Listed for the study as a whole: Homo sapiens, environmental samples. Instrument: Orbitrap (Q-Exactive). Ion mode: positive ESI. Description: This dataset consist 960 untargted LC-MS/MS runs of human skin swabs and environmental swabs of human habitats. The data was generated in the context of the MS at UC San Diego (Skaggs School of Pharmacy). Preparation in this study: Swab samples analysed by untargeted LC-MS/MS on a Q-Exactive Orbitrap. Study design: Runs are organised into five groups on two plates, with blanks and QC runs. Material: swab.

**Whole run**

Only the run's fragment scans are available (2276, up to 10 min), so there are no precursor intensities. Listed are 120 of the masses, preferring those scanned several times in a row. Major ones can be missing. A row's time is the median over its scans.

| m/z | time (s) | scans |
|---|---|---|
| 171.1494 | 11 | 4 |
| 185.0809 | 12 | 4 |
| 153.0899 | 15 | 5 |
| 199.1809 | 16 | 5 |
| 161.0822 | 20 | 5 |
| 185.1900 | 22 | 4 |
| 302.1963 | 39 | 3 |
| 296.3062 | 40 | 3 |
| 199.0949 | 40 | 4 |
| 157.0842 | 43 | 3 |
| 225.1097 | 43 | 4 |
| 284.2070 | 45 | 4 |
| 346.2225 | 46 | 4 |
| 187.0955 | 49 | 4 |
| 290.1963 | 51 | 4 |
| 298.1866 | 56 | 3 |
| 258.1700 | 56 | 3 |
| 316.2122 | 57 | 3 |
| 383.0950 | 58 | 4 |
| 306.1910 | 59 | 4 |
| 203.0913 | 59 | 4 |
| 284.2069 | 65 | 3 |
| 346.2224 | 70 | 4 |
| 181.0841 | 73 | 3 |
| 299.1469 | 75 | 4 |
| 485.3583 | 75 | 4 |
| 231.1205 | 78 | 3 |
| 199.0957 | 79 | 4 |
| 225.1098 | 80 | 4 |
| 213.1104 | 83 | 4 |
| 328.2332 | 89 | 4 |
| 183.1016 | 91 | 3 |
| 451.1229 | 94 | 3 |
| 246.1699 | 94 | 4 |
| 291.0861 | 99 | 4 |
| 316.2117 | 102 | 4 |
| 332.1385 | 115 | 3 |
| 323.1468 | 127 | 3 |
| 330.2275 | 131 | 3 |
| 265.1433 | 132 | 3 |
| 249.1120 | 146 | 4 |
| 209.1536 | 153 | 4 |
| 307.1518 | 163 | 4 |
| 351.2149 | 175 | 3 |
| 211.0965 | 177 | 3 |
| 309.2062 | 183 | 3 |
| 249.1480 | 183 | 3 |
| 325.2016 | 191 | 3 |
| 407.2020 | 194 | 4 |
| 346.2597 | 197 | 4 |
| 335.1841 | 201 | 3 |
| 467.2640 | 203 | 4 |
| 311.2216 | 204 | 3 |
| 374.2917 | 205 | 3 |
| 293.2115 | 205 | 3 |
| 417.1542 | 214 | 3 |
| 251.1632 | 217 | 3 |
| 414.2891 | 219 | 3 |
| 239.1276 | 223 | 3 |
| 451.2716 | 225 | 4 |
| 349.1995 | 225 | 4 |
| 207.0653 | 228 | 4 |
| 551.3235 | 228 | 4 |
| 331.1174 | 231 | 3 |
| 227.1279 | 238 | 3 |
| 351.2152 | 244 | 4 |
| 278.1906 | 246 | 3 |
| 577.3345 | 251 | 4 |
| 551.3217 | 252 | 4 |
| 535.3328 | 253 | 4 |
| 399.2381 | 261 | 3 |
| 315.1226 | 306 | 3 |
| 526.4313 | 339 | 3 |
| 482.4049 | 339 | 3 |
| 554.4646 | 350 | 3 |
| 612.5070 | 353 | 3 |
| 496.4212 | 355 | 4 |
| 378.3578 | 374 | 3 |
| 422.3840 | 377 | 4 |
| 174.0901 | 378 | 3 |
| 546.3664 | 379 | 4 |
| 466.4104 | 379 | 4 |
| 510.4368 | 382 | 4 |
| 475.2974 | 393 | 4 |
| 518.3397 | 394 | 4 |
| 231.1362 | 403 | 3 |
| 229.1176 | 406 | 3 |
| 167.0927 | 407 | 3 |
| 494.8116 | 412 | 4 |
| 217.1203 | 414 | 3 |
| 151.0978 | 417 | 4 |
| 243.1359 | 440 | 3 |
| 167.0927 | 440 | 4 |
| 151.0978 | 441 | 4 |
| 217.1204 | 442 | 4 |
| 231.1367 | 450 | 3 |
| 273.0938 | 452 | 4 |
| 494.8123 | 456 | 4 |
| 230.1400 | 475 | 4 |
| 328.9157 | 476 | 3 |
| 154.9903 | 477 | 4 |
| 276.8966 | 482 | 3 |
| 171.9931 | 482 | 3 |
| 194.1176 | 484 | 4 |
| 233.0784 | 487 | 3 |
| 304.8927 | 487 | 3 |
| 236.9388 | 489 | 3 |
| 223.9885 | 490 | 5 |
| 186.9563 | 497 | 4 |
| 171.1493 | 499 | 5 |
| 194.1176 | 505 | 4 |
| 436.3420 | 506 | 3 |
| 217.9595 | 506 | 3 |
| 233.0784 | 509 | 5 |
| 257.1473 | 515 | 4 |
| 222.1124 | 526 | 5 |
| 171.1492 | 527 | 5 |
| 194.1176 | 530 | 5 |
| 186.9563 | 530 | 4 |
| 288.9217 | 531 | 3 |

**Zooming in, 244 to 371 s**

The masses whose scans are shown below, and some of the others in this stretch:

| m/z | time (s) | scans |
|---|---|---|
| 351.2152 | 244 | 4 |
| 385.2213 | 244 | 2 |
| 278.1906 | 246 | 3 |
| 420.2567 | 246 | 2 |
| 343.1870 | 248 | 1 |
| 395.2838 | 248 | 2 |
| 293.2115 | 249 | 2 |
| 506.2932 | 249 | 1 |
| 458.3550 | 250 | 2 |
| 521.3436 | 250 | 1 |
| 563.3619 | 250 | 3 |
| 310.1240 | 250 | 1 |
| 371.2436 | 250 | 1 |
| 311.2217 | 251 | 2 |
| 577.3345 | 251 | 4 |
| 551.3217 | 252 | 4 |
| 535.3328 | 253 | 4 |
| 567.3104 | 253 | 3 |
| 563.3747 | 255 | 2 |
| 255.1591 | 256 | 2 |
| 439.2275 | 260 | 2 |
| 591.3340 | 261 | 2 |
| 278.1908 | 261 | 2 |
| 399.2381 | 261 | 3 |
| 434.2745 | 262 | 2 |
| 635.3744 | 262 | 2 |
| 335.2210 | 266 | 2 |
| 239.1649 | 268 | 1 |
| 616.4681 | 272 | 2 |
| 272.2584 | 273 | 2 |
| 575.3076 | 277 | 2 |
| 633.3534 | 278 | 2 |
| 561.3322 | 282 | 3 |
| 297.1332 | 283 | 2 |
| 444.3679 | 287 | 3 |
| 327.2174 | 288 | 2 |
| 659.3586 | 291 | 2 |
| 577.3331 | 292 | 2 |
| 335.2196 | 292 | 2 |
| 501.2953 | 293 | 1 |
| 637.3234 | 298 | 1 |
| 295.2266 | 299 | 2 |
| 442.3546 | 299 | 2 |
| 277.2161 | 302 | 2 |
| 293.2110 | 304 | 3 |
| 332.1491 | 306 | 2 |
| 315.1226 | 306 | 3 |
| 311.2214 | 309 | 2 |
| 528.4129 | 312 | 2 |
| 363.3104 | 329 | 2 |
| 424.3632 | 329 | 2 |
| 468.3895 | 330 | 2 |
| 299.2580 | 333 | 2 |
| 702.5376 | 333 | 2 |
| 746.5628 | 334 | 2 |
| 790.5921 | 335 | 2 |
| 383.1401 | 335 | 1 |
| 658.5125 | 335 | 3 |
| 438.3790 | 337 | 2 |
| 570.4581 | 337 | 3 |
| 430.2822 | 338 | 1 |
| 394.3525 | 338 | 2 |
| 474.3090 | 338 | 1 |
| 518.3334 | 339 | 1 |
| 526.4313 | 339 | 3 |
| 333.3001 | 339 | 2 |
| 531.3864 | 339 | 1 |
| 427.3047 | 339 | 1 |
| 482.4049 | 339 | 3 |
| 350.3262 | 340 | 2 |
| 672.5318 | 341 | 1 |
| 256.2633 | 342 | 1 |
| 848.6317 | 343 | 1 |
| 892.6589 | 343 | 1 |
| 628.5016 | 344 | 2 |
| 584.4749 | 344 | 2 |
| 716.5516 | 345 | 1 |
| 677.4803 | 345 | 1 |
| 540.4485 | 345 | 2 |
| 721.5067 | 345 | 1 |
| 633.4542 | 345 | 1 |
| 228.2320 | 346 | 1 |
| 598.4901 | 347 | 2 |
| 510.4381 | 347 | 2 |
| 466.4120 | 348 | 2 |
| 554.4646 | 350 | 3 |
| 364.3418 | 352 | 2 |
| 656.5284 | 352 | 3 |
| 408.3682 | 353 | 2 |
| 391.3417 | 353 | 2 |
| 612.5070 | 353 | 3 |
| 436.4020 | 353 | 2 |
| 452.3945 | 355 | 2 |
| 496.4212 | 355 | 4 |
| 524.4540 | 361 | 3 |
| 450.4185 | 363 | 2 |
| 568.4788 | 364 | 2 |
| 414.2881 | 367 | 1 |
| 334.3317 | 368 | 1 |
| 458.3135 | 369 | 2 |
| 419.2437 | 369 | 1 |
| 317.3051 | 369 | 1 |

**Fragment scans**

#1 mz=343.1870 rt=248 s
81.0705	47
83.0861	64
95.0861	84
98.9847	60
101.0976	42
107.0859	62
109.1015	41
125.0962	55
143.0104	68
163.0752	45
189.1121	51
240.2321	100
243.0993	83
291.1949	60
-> Likely formula C14H31O7P ([M+H]+, ion C14H32O7P+). Confidence 0.83. Class: Organic phosphoric acids and derivatives. This ion alone may not settle the call.
Peaks:
  81.0705 = C6H9+
  83.0861 = C6H11+
  95.0861 = C7H11+
  98.9847 = H4O4P+
  107.0859 = C8H11+
  109.1015 = C8H13+
  143.0104 = C2H8O5P+
  163.0752 = C10H11O2+
  189.1121 = C9H17O4+
  243.0993 = C8H20O6P+

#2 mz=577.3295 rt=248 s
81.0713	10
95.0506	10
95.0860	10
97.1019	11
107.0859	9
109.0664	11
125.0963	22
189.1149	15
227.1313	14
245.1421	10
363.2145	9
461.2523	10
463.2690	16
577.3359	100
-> Low-mass fragments fit 107.0859 C8H11+, 97.1019 C7H13+, 95.0860 C7H11+.

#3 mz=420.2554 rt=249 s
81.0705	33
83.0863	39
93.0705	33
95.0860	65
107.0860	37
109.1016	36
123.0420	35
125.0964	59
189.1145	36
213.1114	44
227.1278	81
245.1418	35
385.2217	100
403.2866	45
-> Tentative formulas, best first: C18H39NNaO8+, score 0.80. If right, neutral C18H39NO8, [M+Na]+. If C18H39NNaO8+: fragments: 227.1278 C12H19O4+, 109.1016 C8H13+, 107.0860 C8H11+, 95.0860 C7H11+, 93.0705 C7H9+, 83.0863 C6H11+, 81.0705 C6H9+.

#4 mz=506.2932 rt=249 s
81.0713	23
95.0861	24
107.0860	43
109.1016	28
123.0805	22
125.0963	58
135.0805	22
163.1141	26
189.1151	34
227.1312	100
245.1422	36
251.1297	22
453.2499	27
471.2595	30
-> Ion formula probably C24H44NO10+. A better scan would help confirm this. Confidence 0.74.
Peaks:
  95.0861 = C7H11+
  107.0860 = C8H11+
  109.1016 = C8H13+
  135.0805 = C9H11O+
  189.1151 = C12H15NO+•
  227.1312 = C15H17NO+•
  245.1422 = C15H19NO2+•
  251.1297 = C17H17NO+•
  453.2499 = C24H37O8+
  471.2595 = C24H39O9+

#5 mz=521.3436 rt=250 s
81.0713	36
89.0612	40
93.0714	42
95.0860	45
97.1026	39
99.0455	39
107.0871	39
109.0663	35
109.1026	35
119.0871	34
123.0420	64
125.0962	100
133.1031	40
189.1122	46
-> Low-mass fragments fit 95.0860 C7H11+.

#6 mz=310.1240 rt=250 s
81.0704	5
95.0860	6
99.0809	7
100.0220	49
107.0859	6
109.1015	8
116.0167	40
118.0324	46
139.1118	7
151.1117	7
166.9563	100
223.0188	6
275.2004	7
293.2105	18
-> Low-mass fragments fit 139.1118 C9H15O+, 109.1015 C8H13+, 107.0859 C8H11+, 99.0809 C6H11O+, 95.0860 C7H11+, 81.0704 C6H9+.

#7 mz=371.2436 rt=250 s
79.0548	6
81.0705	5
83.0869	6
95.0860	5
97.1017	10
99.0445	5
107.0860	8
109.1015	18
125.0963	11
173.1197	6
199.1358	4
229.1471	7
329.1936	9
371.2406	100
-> Low-mass fragments fit 109.1015 C8H13+, 107.0860 C8H11+, 99.0445 C5H7O2+, 97.1017 C7H13+, 95.0860 C7H11+, 81.0705 C6H9+, 79.0548 C6H7+.

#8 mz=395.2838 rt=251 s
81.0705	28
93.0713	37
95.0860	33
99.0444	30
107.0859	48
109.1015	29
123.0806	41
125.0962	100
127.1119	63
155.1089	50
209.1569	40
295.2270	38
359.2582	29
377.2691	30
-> Low-mass fragments fit 127.1119 C8H15O+, 109.1015 C8H13+, 107.0859 C8H11+, 99.0444 C5H7O2+, 95.0860 C7H11+, 81.0705 C6H9+.

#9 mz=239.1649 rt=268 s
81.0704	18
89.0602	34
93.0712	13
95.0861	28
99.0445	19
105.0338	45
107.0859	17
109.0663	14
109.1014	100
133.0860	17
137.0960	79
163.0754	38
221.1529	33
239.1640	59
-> The ion is C14H23O3+. Confidence 0.92.
Peaks:
  81.0704 = C6H9+
  95.0861 = C7H11+
  99.0445 = C5H7O2+
  105.0338 = C7H5O+
  107.0859 = C8H11+
  109.1014 = C8H13+
  137.0960 = C9H13O+
  239.1640 = precursor

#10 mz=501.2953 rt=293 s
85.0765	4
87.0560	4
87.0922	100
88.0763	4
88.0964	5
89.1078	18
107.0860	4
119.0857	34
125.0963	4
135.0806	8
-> Ion formula probably C27H38N6NaO2+. This ion alone may not settle the call. Confidence 0.66.
Peaks:
  85.0765 = C4H9N2+
  87.0560 = C3H7N2O+
  87.0922 = C4H11N2+
  88.0763 = C4H10NO+
  89.1078 = C4H13N2+
  107.0860 = C8H11+
  119.0857 = C9H11+
  135.0806 = C9H11O+

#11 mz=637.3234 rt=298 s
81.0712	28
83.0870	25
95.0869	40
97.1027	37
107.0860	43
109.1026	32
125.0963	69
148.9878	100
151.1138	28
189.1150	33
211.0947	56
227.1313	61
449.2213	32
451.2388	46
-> Low-mass fragments fit 107.0860 C8H11+.

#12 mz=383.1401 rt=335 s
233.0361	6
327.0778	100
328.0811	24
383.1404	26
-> Tentatively (2-tert-butylphenyl) diphenyl phosphate, CC(C)(C)c1ccccc1OP(=O)(Oc1ccccc1)Oc1ccccc1 or a related isomer (C22H23O4P, [M+H]+). Confidence 0.50.
Ranked candidates for C22H23O4P [M+H]+:
  0.31 (2-tert-butylphenyl) diphenyl phosphate, CC(C)(C)c1ccccc1OP(=O)(Oc1ccccc1)Oc1ccccc1
  0.22 (4-tert-butylphenyl) diphenyl phosphate, CC(C)(C)c1ccc(OP(=O)(Oc2ccccc2)Oc2ccccc2)cc1
  0.47 other
Peaks:
  233.0361 = C12H10O3P+
  327.0778 = C18H16O4P+
  383.1404 = precursor

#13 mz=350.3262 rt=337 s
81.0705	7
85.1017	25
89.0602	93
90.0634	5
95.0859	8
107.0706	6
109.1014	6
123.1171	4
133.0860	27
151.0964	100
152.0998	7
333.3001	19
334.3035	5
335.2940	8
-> Tentatively 2-[2-(2-tridecoxyethoxy)ethoxy]ethanol, CCCCCCCCCCCCCOCCOCCOCCO or a related isomer (C19H40O4, [M+NH4]+). Confidence 0.57. Class: Organooxygen compounds.
Peaks:
  81.0705 = C6H9+
  85.1017 = C6H13+
  95.0859 = C7H11+
  107.0706 = C4H11O3+
  109.1014 = C8H13+
  151.0964 = C6H15O4+
  333.3001 = C19H41O4+

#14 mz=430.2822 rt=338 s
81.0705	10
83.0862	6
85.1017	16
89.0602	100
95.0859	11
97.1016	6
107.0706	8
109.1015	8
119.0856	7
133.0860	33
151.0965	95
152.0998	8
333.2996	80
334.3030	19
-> Low-mass fragments fit 133.0860 C6H13O3+, 119.0856 C9H11+, 109.1015 C8H13+, 107.0706 C4H11O3+, 97.1016 C7H13+, 95.0859 C7H11+, 89.0602 C4H9O2+, 85.1017 C6H13+, 83.0862 C6H11+, 81.0705 C6H9+. Often a marker: 133.0860 (polyethylene glycol unit), 89.0602 (polyethylene glycol unit); isomers are possible.

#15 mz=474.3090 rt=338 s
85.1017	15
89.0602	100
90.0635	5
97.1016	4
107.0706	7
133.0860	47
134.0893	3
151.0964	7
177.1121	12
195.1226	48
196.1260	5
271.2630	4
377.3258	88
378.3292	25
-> Tentatively CCCCCCCCCCCCCOCCOCCOCCOCCOS(=O)(=O)O or a related isomer (C21H44O8S, [M+NH4]+). Confidence 0.62.
Peaks:
  85.1017 = C6H13+
  89.0602 = C4H9O2+
  97.1016 = C7H13+
  107.0706 = C4H11O3+
  133.0860 = C6H13O3+
  151.0964 = C6H15O4+
  177.1121 = C8H17O4+
  195.1226 = C8H19O5+
  271.2630 = C17H35O2+
  377.3258 = C21H45O5+

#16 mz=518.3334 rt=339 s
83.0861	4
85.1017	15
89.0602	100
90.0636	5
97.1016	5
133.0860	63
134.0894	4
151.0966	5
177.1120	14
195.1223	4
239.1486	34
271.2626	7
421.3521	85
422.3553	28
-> Tentatively CCCCCCCCCCCCCOCCOCCOCCOCCOCCOS(=O)(=O)O or a related isomer (C23H48O9S, [M+NH4]+). Confidence 0.69. Class: Organic sulfuric acids and derivatives.
Peaks:
  85.1017 = C6H13+
  89.0602 = C4H9O2+
  97.1016 = C7H13+
  133.0860 = C6H13O3+
  151.0966 = C6H15O4+
  177.1120 = C8H17O4+
  195.1223 = C8H19O5+
  239.1486 = C10H23O6+
  271.2626 = C17H35O2+
  421.3521 = C23H49O6+

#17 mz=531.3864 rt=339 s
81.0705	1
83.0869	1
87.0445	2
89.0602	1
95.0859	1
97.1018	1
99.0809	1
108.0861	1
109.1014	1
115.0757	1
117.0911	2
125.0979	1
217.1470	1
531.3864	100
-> Likely formula C27H56O8 ([M+Na]+, ion C27H56NaO8+). This ion alone may not settle the call. Confidence 0.92.
Peaks:
  81.0705 = C6H9+
  87.0445 = C4H7O2+
  95.0859 = C7H11+
  97.1018 = C7H13+
  99.0809 = C6H11O+
  109.1014 = C8H13+
  115.0757 = C6H11O2+
  117.0911 = C6H13O2+
  531.3864 = precursor

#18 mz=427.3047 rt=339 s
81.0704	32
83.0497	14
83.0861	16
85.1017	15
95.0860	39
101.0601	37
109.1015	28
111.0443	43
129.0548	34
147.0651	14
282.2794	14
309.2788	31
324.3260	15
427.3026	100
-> Tentative formulas, best first: C24H43O6+, score 0.77. If right, neutral C24H42O6, [M+H]+. If C24H43O6+: fragments: 309.2788 C20H37O2+, 147.0651 C6H11O4+, 129.0548 C6H9O3+, 111.0443 C6H7O2+, 109.1015 C8H13+, 101.0601 C5H9O2+, 95.0860 C7H11+, 85.1017 C6H13+, 83.0861 C6H11+, 83.0497 C5H7O+, 81.0704 C6H9+.

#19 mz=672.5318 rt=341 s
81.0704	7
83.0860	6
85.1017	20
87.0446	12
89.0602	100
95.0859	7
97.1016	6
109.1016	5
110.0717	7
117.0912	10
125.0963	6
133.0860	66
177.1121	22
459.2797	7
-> Low-mass fragments fit 133.0860 C6H13O3+, 117.0912 C6H13O2+, 109.1016 C8H13+, 97.1016 C7H13+, 95.0859 C7H11+, 89.0602 C4H9O2+, 87.0446 C4H7O2+, 85.1017 C6H13+, 83.0860 C6H11+, 81.0704 C6H9+. Often a marker: 133.0860 (polyethylene glycol unit), 89.0602 (polyethylene glycol unit); isomers are possible.

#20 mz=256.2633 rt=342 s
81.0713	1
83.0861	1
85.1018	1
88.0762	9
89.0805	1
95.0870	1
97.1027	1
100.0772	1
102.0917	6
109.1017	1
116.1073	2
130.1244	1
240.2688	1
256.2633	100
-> Likely Palmitamide, CCCCCCCCCCCCCCCC(N)=O or a close isomer (C16H33NO, [M+H]+). Confidence 0.78.
Peaks:
  83.0861 = C6H11+
  85.1018 = C6H13+
  88.0762 = C4H10NO+
  102.0917 = C5H12NO+
  109.1017 = C8H13+
  116.1073 = C6H14NO+
  256.2633 = precursor

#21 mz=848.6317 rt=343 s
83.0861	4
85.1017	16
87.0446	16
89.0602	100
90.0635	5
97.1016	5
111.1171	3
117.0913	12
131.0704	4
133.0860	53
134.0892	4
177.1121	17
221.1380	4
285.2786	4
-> Likely formula C42H86O15 ([M+NH4]+, ion C42H90NO15+). Confidence 0.78.
Ranked candidates for C42H86O15 [M+NH4]+:
  0.47 CCCCCCCCCCCCCCOCCOCCOCCOCCOCCOCCOCCOCCOCCOCCOCCOCCOCCOCCO
  0.53 other
Peaks:
  85.1017 = C6H13+
  87.0446 = C4H7O2+
  89.0602 = C4H9O2+
  97.1016 = C7H13+
  117.0913 = C6H13O2+
  131.0704 = C6H11O3+
  133.0860 = C6H13O3+
  177.1121 = C8H17O4+
  285.2786 = C18H37O2+

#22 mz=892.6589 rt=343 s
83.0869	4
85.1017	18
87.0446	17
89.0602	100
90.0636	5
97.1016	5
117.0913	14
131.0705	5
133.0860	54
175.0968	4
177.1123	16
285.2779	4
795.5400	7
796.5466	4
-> Tentatively CCCCCCCCCCCCCCOCCOCCOCCOCCOCCOCCOCCOCCOCCOCCOCCOCCOCCOCCOCCO or a related isomer (C44H90O16, [M+NH4]+). Confidence 0.52.
Ranked candidates for C44H90O16 [M+NH4]+:
  0.33 CCCCCCCCCCCCCCOCCOCCOCCOCCOCCOCCOCCOCCOCCOCCOCCOCCOCCOCCOCCO
  0.67 other
Peaks:
  85.1017 = C6H13+
  87.0446 = C4H7O2+
  89.0602 = C4H9O2+
  97.1016 = C7H13+
  117.0913 = C6H13O2+
  131.0705 = C6H11O3+
  133.0860 = C6H13O3+
  177.1123 = C8H17O4+

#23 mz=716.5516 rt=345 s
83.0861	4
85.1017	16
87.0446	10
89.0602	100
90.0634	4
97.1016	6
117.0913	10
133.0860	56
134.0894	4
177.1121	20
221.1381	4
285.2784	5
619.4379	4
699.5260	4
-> Tentatively CCCCCCCCCCCCCCOCCOCCOCCOCCOCCOCCOCCOCCOCCOCCOCCO or a related isomer (C36H74O12, [M+NH4]+). Confidence 0.69.
Peaks:
  83.0861 = C6H11+
  85.1017 = C6H13+
  87.0446 = C4H7O2+
  89.0602 = C4H9O2+
  97.1016 = C7H13+
  117.0913 = C6H13O2+
  133.0860 = C6H13O3+
  177.1121 = C8H17O4+
  221.1381 = C10H21O5+
  285.2784 = C18H37O2+

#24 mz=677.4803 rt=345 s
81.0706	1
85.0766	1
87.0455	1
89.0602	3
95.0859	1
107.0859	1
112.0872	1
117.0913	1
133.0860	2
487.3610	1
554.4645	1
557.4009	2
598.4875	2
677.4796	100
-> Ion formula probably C34H70NaO11+. This ion alone may not settle the call. Confidence 0.73.
Peaks:
  81.0706 = C6H9+
  89.0602 = C4H9O2+
  95.0859 = C7H11+
  107.0859 = C8H11+
  117.0913 = C6H13O2+
  133.0860 = C6H13O3+
  487.3610 = C25H52NaO7+
  557.4009 = C29H58NaO8+
  677.4796 = precursor

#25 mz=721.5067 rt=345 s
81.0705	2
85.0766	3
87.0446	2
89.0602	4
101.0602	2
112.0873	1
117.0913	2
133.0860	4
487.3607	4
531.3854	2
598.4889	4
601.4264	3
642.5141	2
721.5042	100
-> Elutes with scan 23, and the two masses fit one molecule, C36H74O12, as [M+NH4]+ there and [M+Na]+ here. That would make the ion C36H74NaO12+.

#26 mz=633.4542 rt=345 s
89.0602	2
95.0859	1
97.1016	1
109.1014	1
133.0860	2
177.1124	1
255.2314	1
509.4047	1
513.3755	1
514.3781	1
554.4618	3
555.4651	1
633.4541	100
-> Likely formula C32H66O10 ([M+Na]+, ion C32H66NaO10+). This ion alone may not settle the call. Confidence 0.91.
Peaks:
  89.0602 = C4H9O2+
  95.0859 = C7H11+
  97.1016 = C7H13+
  109.1014 = C8H13+
  133.0860 = C6H13O3+
  177.1124 = C8H17O4+
  255.2314 = C16H31O2+
  509.4047 = C27H57O8+
  513.3755 = C27H54NaO7+
  633.4541 = precursor

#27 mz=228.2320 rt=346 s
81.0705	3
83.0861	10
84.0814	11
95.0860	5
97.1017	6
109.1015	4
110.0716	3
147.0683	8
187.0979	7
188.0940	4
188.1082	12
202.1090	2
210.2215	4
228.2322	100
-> Likely formula C14H29NO ([M+H]+, ion C14H30NO+).

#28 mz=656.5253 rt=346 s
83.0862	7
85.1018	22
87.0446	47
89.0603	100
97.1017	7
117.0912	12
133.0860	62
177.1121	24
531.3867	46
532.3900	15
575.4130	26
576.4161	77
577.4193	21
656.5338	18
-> Low-mass fragments fit 133.0860 C6H13O3+, 117.0912 C6H13O2+, 97.1017 C7H13+, 89.0603 C4H9O2+, 87.0446 C4H7O2+, 85.1018 C6H13+, 83.0862 C6H11+. Often a marker: 133.0860 (polyethylene glycol unit), 89.0603 (polyethylene glycol unit); isomers are possible.

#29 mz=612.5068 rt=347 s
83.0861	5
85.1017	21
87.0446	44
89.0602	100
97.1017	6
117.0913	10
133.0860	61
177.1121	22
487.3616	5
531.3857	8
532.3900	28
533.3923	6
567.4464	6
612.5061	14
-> Likely formula C32H66O9 ([M+NH4]+, ion C32H70NO9+). Confidence 0.87.
Ranked candidates for C32H66O9 [M+NH4]+:
  0.49 CCCCCCCCCCCCCCCCOCCOCCOCCOCCOCCOCCOCCOCCO
  0.51 other
Peaks:
  83.0861 = C6H11+
  85.1017 = C6H13+
  87.0446 = C4H7O2+
  97.1017 = C7H13+
  117.0913 = C6H13O2+
  567.4464 = C30H63O9+
  612.5061 = precursor

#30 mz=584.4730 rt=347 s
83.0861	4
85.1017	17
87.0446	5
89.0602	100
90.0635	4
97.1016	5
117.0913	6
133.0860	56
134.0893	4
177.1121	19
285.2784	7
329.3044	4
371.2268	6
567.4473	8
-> Tentatively CCCCCCCCCCCCCCOCCOCCOCCOCCOCCOCCOCCOCCO or a related isomer (C30H62O9, [M+NH4]+). Confidence 0.65.
Peaks:
  85.1017 = C6H13+
  87.0446 = C4H7O2+
  89.0602 = C4H9O2+
  97.1016 = C7H13+
  117.0913 = C6H13O2+
  133.0860 = C6H13O3+
  177.1121 = C8H17O4+
  285.2784 = C18H37O2+
  371.2268 = C16H35O9+
  567.4473 = C30H63O9+

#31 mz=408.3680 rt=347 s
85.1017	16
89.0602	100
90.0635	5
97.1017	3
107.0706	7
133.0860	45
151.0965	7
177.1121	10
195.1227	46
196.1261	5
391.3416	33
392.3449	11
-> Tentatively 2-[2-[2-(2-tetradecoxyethoxy)ethoxy]ethoxy]ethanol, CCCCCCCCCCCCCCOCCOCCOCCOCCO or a related isomer (C22H46O5, [M+NH4]+). Confidence 0.69. Class: Organooxygen compounds.
Peaks:
  85.1017 = C6H13+
  107.0706 = C4H11O3+
  151.0965 = C6H15O4+
  195.1227 = C8H19O5+
  391.3416 = C22H47O5+

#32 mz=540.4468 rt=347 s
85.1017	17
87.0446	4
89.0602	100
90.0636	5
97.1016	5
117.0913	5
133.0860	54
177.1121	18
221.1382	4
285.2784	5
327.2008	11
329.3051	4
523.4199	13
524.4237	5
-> Tentatively CCCCCCCCCCCCCCOCCOCCOCCOCCOCCOCCOCCO or a related isomer (C28H58O8, [M+NH4]+). Confidence 0.53. Class: Organooxygen compounds.
Peaks:
  85.1017 = C6H13+
  87.0446 = C4H7O2+
  97.1016 = C7H13+
  117.0913 = C6H13O2+
  285.2784 = C18H37O2+
  327.2008 = C14H31O8+
  523.4199 = C28H59O8+

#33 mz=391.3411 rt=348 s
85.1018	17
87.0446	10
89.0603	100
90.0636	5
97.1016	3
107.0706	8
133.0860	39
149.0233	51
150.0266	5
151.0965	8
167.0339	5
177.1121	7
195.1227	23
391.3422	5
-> Appears at about the same time as scan 31, and the two masses fit one molecule, C22H46O5, as [M+NH4]+ there and [M+H]+ here. Likely 2-[2-[2-(2-tetradecoxyethoxy)ethoxy]ethoxy]ethanol, CCCCCCCCCCCCCCOCCOCCOCCOCCO or a close isomer (C22H46O5, [M+H]+). Confidence 0.70. Class: Organooxygen compounds.
Peaks:
  85.1018 = C6H13+
  87.0446 = C4H7O2+
  107.0706 = C4H11O3+
  151.0965 = C6H15O4+
  195.1227 = C8H19O5+
  391.3422 = precursor

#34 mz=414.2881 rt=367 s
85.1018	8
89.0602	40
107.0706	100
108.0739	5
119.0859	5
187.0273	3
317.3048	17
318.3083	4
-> Tentatively 2-(2-pentadecoxyethoxy)ethyl hydrogen sulfate, CCCCCCCCCCCCCCCOCCOCCOS(=O)(=O)O or a related isomer (C19H40O6S, [M+NH4]+). Confidence 0.68.
Peaks:
  85.1018 = C6H13+
  89.0602 = C4H9O2+
  107.0706 = C4H11O3+
  119.0859 = C9H11+
  317.3048 = C19H41O3+

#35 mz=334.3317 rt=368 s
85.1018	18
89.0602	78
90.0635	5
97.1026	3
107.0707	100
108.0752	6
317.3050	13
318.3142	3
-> Tentatively 2-(2-pentadecoxyethoxy)ethanol, CCCCCCCCCCCCCCCOCCOCCO or a related isomer (C19H40O3, [M+NH4]+). Confidence 0.52.
Ranked candidates for C19H40O3 [M+NH4]+:
  0.30 2-(2-pentadecoxyethoxy)ethanol, CCCCCCCCCCCCCCCOCCOCCO
  0.06 CC(C)CCCCCCCCCCCCOCCOCCO (in silico)
  0.03 2-[2-(3,7,11-trimethyldodecoxy)ethoxy]ethanol, CC(C)CCCC(C)CCCC(C)CCOCCOCCO
  0.61 other
Peaks:
  85.1018 = C6H13+
  107.0707 = C4H11O3+
  317.3050 = C19H41O3+

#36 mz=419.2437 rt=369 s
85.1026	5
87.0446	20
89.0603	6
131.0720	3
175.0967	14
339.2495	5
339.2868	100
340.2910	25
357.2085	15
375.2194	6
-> Elutes with scan 34, and the two masses fit one molecule, C19H40O6S, as [M+NH4]+ there and [M+Na]+ here. That would make the ion C19H40NaO6S+.
Ranked candidates for C19H40O6S [M+Na]+:
  0.10 2-(2-pentadecoxyethoxy)ethyl hydrogen sulfate, CCCCCCCCCCCCCCCOCCOCCOS(=O)(=O)O
  0.08 [(2R)-3-hexadecoxy-2-hydroxypropyl] hydrogen sulfate, CCCCCCCCCCCCCCCCOCC(O)COS(=O)(=O)O
  0.04 1,3-bis(2-ethylhexoxy)propan-2-yl hydrogen sulfate, CCCCC(CC)COCC(COCC(CC)CCCC)OS(=O)(=O)O
  0.78 other
Peaks:
  87.0446 = C4H7O2+
  89.0603 = C4H9O2+
  175.0967 = C8H15O4+
  339.2868 = C19H40NaO3+

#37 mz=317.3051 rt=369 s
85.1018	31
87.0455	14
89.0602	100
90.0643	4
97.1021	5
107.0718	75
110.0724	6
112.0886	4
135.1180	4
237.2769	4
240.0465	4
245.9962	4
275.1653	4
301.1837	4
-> Elutes with scan 35, and together they fit one molecule, C19H40O3, as [M+NH4]+ there and [M+H]+ here. The ion is then C19H41O3+.
Peaks:
  85.1018 = C6H13+
  97.1021 = C7H13+

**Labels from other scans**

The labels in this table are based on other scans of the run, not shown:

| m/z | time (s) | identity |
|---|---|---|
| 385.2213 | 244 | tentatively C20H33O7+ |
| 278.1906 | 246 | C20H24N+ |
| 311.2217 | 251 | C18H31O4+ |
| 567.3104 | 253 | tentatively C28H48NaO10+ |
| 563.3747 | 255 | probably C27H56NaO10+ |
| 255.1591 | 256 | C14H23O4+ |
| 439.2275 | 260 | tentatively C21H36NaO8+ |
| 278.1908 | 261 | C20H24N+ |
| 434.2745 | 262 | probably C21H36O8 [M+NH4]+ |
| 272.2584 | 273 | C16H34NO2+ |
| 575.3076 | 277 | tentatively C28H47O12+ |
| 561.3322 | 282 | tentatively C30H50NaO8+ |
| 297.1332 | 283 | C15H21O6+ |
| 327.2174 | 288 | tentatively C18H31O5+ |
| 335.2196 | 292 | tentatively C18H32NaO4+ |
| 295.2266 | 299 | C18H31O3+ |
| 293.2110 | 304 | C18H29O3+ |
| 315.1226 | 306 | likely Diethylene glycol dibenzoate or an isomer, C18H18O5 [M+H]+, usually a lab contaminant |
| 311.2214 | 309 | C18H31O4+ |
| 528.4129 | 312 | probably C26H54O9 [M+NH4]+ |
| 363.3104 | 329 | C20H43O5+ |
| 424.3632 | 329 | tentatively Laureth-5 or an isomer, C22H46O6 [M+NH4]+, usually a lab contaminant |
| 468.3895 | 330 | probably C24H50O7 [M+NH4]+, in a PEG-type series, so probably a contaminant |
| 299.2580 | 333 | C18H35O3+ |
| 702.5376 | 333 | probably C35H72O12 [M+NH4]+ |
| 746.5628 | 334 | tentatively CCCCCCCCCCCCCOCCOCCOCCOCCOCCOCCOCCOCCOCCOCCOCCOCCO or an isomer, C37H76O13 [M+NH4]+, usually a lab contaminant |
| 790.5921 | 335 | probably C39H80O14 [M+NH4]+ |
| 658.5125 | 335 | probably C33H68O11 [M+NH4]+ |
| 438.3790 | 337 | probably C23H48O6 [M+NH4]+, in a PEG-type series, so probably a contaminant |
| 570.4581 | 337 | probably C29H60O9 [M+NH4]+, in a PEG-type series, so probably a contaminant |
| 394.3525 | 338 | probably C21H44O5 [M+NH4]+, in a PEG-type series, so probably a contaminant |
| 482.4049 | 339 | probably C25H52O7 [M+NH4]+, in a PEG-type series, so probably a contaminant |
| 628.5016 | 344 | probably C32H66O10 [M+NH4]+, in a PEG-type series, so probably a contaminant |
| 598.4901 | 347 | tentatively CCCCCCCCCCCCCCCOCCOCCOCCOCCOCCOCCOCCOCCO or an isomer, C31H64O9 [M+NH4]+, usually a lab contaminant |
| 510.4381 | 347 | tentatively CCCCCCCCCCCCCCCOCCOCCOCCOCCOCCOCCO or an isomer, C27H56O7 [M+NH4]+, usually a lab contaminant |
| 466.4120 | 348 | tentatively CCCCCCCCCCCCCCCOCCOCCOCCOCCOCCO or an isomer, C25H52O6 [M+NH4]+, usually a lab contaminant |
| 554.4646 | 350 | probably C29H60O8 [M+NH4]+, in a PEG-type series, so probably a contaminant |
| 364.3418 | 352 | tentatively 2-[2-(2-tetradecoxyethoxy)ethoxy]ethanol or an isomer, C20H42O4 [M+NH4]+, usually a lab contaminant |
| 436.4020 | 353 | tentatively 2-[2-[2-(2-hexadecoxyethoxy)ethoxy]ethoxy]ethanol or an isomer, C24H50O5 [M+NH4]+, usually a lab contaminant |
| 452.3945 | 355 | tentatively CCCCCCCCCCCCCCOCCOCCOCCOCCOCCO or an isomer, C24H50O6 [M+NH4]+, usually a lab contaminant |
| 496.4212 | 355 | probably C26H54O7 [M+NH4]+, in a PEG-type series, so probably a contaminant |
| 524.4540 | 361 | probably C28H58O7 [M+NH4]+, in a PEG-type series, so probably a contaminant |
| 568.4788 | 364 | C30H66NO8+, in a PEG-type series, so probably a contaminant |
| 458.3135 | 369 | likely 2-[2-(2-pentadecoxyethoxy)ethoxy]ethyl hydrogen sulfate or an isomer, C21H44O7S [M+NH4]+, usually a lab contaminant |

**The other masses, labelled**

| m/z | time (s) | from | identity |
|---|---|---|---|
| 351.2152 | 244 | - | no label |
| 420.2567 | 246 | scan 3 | no label |
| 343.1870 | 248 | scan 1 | probably C14H31O7P [M+H]+ |
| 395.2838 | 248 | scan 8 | no label |
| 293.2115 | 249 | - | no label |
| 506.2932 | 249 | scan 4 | tentatively C24H44NO10+ |
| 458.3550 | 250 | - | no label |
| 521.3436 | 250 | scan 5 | no label |
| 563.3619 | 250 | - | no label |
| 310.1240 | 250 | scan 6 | no label |
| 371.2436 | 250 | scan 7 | no label |
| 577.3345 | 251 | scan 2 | no label |
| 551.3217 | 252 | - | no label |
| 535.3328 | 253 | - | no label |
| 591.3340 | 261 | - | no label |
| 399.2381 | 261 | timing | probably [M+H-H2O]+ of the molecule that gives 434.2745 (C21H36O8) |
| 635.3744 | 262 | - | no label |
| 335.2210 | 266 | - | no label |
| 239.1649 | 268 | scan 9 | C14H23O3+ |
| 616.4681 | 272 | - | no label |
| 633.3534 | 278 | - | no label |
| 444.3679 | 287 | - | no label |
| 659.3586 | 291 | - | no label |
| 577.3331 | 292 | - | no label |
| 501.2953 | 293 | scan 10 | tentatively C27H38N6NaO2+ |
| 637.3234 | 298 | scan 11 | no label |
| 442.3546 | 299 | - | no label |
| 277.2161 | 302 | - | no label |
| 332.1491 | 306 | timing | probably [M+NH4]+ of the molecule that gives 315.1226 (likely Diethylene glycol dibenzoate or an isomer), usually a lab contaminant |
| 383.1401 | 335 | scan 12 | tentatively (2-tert-butylphenyl) diphenyl phosphate or an isomer, C22H23O4P [M+H]+, usually a lab contaminant |
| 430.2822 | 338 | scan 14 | no label |
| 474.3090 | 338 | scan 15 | tentatively CCCCCCCCCCCCCOCCOCCOCCOCCOS(=O)(=O)O or an isomer, C21H44O8S [M+NH4]+, usually a lab contaminant |
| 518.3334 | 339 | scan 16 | tentatively CCCCCCCCCCCCCOCCOCCOCCOCCOCCOS(=O)(=O)O or an isomer, C23H48O9S [M+NH4]+, usually a lab contaminant |
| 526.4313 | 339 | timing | probably [M+NH4]+ of the molecule that gives 531.3864 (C27H56O8) |
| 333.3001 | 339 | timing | probably [M+H]+ of the molecule that gives 350.3262 (tentatively 2-[2-(2-tridecoxyethoxy)ethoxy]ethanol or an isomer), usually a lab contaminant |
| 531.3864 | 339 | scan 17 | probably C27H56O8 [M+Na]+ |
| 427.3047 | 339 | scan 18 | no label |
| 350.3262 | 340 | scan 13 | tentatively 2-[2-(2-tridecoxyethoxy)ethoxy]ethanol or an isomer, C19H40O4 [M+NH4]+, usually a lab contaminant |
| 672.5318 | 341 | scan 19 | no label |
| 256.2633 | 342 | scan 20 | likely Palmitamide or an isomer, C16H33NO [M+H]+, usually a lab contaminant |
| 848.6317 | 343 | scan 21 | probably C42H86O15 [M+NH4]+ |
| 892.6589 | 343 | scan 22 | tentatively CCCCCCCCCCCCCCOCCOCCOCCOCCOCCOCCOCCOCCOCCOCCOCCOCCOCCOCCOCCO or an isomer, C44H90O16 [M+NH4]+, usually a lab contaminant |
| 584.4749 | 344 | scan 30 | tentatively CCCCCCCCCCCCCCOCCOCCOCCOCCOCCOCCOCCOCCO or an isomer, C30H62O9 [M+NH4]+, usually a lab contaminant |
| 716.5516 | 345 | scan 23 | tentatively CCCCCCCCCCCCCCOCCOCCOCCOCCOCCOCCOCCOCCOCCOCCOCCO or an isomer, C36H74O12 [M+NH4]+, usually a lab contaminant |
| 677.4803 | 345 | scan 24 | tentatively C34H70NaO11+ |
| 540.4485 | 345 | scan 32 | tentatively CCCCCCCCCCCCCCOCCOCCOCCOCCOCCOCCOCCO or an isomer, C28H58O8 [M+NH4]+, usually a lab contaminant |
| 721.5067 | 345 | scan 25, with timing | probably [M+Na]+ of the molecule that gives 716.5516 (C36H74O12), usually a lab contaminant |
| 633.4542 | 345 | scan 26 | probably C32H66O10 [M+Na]+ |
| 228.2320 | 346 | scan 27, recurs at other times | probably C14H29NO [M+H]+ (perhaps background, or a peak's tail) |
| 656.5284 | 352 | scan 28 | no label |
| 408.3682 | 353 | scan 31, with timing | probably [M+NH4]+ of the molecule that gives 391.3417 (C22H46O5), usually a lab contaminant |
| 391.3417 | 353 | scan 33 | likely 2-[2-[2-(2-tetradecoxyethoxy)ethoxy]ethoxy]ethanol or an isomer, C22H46O5 [M+H]+, usually a lab contaminant |
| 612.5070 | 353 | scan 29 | probably C32H66O9 [M+NH4]+, in a PEG-type series, so probably a contaminant |
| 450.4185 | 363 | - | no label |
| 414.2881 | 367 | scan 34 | tentatively 2-(2-pentadecoxyethoxy)ethyl hydrogen sulfate or an isomer, C19H40O6S [M+NH4]+, usually a lab contaminant |
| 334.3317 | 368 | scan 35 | tentatively 2-(2-pentadecoxyethoxy)ethanol or an isomer, C19H40O3 [M+NH4]+, usually a lab contaminant |
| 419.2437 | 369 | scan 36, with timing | probably [M+Na]+ of the molecule that gives 414.2881 (C19H40O6S), usually a lab contaminant |
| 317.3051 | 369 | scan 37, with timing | probably [M+H]+ of the molecule that gives 334.3317 (tentatively 2-(2-pentadecoxyethoxy)ethanol or an isomer), usually a lab contaminant |

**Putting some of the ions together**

- At 262 s, 2 masses probably come from one molecule, C21H36O8: 434.2745 [M+NH4]+ and 399.2381 [M+H-H2O]+.
- At 306 s, 2 masses probably come from one molecule, likely Diethylene glycol dibenzoate or an isomer (C18H18O5), usually a lab contaminant: 315.1226 [M+H]+ and 332.1491 [M+NH4]+.
- At 339 s, 2 masses probably come from one molecule, C27H56O8: 531.3864 [M+Na]+ and 526.4313 [M+NH4]+.
- At 340 s, 2 masses probably come from one molecule, tentatively 2-[2-(2-tridecoxyethoxy)ethoxy]ethanol or an isomer (C19H40O4), usually a lab contaminant: 350.3262 [M+NH4]+ and 333.3001 [M+H]+.
- At 345 s, 2 masses probably come from one molecule, tentatively CCCCCCCCCCCCCCOCCOCCOCCOCCOCCOCCOCCOCCOCCOCCOCCO or an isomer (C36H74O12), usually a lab contaminant: 716.5516 [M+NH4]+ and 721.5067 [M+Na]+.
- At 353 s, 2 masses probably come from one molecule, likely 2-[2-[2-(2-tetradecoxyethoxy)ethoxy]ethoxy]ethanol or an isomer (C22H46O5), usually a lab contaminant: 391.3417 [M+H]+ and 408.3682 [M+NH4]+.
- At 367 s, 2 masses probably come from one molecule, tentatively 2-(2-pentadecoxyethoxy)ethyl hydrogen sulfate or an isomer (C19H40O6S), usually a lab contaminant: 414.2881 [M+NH4]+ and 419.2437 [M+Na]+.
- At 368 s, 2 masses probably come from one molecule, tentatively 2-(2-pentadecoxyethoxy)ethanol or an isomer (C19H40O3), usually a lab contaminant: 334.3317 [M+NH4]+ and 317.3051 [M+H]+.